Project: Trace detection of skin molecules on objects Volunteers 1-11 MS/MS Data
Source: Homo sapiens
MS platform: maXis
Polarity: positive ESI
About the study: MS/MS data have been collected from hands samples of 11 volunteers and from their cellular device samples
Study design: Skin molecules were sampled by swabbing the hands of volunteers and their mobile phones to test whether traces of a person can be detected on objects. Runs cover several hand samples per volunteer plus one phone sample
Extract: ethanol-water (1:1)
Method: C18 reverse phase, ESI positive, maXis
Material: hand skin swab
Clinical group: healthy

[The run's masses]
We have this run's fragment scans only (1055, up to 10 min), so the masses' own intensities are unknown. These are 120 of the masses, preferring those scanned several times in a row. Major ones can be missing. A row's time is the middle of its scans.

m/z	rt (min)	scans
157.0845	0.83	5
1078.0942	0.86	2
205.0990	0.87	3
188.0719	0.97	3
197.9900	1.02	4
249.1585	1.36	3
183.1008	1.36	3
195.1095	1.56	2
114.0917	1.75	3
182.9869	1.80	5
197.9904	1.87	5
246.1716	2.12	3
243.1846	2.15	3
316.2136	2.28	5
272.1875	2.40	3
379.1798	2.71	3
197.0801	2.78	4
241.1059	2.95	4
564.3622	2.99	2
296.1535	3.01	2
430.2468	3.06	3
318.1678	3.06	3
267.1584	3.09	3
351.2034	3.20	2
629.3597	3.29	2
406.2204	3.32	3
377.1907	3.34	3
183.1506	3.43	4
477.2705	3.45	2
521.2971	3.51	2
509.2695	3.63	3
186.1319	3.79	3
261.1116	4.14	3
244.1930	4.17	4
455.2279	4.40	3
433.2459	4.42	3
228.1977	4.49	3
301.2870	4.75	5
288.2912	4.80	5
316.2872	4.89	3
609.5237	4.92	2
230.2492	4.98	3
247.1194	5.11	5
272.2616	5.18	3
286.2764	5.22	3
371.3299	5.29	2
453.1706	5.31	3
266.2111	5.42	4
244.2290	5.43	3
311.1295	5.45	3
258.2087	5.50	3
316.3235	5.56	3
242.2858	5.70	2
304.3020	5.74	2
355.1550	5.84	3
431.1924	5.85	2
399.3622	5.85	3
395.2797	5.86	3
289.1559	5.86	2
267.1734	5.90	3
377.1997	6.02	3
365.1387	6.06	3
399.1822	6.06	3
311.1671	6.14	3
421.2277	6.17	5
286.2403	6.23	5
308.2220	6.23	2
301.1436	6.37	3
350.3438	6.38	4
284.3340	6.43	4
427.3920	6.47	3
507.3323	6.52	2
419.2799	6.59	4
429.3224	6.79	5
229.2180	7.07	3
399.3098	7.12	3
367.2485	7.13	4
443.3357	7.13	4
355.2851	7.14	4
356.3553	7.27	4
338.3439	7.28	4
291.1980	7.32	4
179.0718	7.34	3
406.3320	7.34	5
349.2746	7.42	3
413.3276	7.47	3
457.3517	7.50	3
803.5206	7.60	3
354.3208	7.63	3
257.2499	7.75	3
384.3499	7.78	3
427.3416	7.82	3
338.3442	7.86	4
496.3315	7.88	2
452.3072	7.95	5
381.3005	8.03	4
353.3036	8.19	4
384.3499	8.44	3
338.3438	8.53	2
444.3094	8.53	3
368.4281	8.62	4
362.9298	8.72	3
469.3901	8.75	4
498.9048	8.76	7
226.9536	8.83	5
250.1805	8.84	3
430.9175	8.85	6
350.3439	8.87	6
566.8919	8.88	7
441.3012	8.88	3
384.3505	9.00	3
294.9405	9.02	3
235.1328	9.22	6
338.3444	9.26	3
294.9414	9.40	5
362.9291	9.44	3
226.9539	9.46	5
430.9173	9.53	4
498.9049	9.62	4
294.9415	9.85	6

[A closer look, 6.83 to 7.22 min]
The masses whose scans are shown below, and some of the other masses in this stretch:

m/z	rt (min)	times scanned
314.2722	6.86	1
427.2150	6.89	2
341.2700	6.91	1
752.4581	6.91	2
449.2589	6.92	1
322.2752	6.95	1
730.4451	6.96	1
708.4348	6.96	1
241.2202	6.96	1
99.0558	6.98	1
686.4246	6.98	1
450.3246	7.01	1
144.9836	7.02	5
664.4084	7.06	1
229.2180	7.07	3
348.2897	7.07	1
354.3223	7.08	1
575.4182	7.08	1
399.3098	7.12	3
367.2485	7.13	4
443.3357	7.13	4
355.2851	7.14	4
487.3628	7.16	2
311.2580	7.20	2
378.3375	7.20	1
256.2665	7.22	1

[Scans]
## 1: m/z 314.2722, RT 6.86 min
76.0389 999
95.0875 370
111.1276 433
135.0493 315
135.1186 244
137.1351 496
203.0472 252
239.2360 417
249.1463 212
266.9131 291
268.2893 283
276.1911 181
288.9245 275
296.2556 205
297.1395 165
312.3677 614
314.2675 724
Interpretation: [M+H]+ of C18H35NO3: N-palmitoylglycine, CCCCCCCCCCCCCCCC(=O)NCC(=O)O, or an isomer much like it.

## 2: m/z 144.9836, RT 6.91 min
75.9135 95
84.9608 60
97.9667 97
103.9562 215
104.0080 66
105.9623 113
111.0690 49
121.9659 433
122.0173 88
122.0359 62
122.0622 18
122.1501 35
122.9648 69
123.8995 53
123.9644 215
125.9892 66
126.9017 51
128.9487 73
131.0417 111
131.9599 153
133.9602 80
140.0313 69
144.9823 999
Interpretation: Reads as inorganic or metal-containing ion. This scan alone may not settle the call.

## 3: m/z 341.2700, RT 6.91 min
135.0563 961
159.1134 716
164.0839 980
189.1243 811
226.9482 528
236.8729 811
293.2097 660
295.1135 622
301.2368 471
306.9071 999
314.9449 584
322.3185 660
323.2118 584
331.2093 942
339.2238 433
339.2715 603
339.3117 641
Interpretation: Tentative composition C18H38NaO4+. This ion alone may not settle the call. Some main peaks are unassigned, so the spectrum may be mixed.

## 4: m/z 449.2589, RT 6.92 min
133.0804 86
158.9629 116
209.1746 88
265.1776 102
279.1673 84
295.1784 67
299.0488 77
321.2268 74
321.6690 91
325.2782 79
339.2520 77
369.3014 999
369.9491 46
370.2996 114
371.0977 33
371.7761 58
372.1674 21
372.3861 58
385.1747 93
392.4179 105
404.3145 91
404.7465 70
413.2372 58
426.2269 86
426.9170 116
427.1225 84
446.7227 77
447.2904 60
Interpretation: Tentative composition C20H42NaO7S+. This scan alone may not settle the call. Some main peaks are unassigned, so the spectrum may be mixed.

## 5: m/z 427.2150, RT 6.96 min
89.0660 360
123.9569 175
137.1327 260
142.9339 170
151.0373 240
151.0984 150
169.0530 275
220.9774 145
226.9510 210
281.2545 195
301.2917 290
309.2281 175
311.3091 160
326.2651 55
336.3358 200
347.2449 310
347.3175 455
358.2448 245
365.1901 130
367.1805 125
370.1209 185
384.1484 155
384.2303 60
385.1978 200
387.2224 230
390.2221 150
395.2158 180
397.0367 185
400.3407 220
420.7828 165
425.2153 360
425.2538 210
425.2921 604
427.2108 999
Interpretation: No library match. No confident formula. Losses from the precursor: HPO3 to 347.2449.

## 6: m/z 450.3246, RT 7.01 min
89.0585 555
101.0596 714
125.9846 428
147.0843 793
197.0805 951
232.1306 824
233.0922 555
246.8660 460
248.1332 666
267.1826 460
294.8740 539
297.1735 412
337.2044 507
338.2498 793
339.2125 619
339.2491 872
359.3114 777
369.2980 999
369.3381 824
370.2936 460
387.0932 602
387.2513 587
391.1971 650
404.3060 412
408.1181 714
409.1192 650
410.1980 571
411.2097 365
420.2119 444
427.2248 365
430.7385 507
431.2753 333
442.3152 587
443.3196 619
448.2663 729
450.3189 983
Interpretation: Tentative composition C26H44NO5+. Some main peaks are unassigned, so the spectrum may be mixed.

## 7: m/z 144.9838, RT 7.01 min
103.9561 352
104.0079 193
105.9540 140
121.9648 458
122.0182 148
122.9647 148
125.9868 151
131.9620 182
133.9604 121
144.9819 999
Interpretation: Reads as inorganic or metal-containing ion.

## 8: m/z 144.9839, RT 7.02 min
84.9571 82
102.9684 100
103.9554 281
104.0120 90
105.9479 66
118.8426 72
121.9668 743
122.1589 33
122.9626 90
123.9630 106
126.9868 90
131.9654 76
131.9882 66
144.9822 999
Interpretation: Reads as inorganic or metal-containing ion.

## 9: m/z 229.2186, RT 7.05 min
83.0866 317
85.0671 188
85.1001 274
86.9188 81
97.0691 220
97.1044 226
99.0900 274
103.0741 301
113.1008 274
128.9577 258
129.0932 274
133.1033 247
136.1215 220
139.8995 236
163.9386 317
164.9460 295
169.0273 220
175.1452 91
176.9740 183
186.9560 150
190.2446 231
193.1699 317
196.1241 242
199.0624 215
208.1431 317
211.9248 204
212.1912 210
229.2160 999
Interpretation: Tentative composition C14H29O2+. Some main peaks are unassigned, so the spectrum may be mixed.

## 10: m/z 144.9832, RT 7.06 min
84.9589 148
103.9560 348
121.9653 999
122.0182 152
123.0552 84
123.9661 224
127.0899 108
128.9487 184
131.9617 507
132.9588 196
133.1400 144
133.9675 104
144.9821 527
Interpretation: Reads as inorganic or metal-containing ion.

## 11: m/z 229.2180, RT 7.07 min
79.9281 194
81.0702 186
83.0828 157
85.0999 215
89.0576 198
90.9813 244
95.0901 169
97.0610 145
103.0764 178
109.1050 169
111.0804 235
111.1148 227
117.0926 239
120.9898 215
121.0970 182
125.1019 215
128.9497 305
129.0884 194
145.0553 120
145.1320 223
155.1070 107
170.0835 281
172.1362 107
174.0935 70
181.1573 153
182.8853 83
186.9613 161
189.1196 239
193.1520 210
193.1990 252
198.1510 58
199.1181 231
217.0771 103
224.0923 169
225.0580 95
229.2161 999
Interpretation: Tentative composition C14H29O2+. Some main peaks are unassigned, so the spectrum may be mixed.

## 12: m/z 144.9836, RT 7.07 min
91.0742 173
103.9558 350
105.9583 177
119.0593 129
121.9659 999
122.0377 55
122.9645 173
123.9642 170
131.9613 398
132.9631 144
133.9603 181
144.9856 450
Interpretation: Reads as inorganic or metal-containing ion.

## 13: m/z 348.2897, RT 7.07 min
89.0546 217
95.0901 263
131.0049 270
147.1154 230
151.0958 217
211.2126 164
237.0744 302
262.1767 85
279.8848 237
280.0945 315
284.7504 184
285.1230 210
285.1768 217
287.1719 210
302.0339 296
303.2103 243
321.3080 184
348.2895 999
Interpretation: Tentative composition C20H39NNaO2+. This ion alone may not settle the call. Some main peaks are unassigned, so the spectrum may be mixed.

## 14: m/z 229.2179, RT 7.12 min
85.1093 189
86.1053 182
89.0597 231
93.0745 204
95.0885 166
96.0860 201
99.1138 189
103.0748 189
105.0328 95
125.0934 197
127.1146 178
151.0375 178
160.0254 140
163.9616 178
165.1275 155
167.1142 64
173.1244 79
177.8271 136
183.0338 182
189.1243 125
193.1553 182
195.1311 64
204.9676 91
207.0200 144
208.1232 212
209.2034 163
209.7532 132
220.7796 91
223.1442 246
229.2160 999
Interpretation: Tentative composition C14H29O2+. Some main peaks are unassigned, so the spectrum may be mixed.

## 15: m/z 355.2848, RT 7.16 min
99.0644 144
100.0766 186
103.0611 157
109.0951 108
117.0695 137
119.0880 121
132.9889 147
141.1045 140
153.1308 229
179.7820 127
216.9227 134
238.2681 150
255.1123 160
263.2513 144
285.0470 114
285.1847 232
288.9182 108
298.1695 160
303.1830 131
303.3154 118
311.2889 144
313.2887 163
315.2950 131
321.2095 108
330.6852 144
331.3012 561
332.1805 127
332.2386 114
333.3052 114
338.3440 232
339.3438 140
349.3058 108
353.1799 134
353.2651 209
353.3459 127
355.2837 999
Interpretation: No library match. No confident formula.

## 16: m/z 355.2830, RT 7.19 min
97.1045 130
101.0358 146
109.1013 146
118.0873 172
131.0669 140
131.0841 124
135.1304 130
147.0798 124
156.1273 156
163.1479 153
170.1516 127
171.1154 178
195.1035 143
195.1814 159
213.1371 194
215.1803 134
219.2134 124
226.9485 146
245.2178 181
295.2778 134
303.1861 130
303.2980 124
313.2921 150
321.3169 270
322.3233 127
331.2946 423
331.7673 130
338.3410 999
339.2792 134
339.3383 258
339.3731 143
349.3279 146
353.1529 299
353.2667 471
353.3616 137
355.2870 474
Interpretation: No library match. No confident formula.

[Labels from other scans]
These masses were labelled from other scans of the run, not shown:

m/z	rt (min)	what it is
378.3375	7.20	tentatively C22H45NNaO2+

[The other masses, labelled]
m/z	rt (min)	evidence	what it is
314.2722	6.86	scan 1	likely N-palmitoylglycine or an isomer, C18H35NO3 [M+H]+
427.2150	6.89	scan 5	no label
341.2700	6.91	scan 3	tentatively C18H38NaO4+ (the spectrum may be mixed), in a PEG-type series, so probably a contaminant
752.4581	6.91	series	likely a PEG-type polymer or detergent, one of a series 44.026 Da apart in neutral mass
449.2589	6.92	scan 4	tentatively C20H42NaO7S+ (the spectrum may be mixed)
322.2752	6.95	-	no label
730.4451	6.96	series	likely a PEG-type polymer or detergent, one of a series 44.026 Da apart in neutral mass
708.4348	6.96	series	likely a PEG-type polymer or detergent, one of a series 44.026 Da apart in neutral mass
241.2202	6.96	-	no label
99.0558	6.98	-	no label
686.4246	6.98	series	likely a PEG-type polymer or detergent, one of a series 44.026 Da apart in neutral mass
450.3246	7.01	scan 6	tentatively C26H44NO5+ (the spectrum may be mixed)
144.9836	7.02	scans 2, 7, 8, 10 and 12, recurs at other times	probably an inorganic or metal-containing ion (perhaps background, or a peak's tail)
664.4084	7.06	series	likely a PEG-type polymer or detergent, one of a series 44.026 Da apart in neutral mass
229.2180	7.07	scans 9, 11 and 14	tentatively C14H29O2+ (the spectrum may be mixed)
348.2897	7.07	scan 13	tentatively C20H39NNaO2+ (the spectrum may be mixed)
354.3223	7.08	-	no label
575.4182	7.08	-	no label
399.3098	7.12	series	likely a PEG-type polymer or detergent, one of a series 44.026 Da apart in neutral mass
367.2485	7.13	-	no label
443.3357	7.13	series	likely a PEG-type polymer or detergent, one of a series 44.026 Da apart in neutral mass
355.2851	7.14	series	likely a PEG-type polymer or detergent, one of a series 44.026 Da apart in neutral mass
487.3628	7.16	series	likely a PEG-type polymer or detergent, one of a series 44.026 Da apart in neutral mass
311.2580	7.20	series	likely a PEG-type polymer or detergent, one of a series 44.026 Da apart in neutral mass
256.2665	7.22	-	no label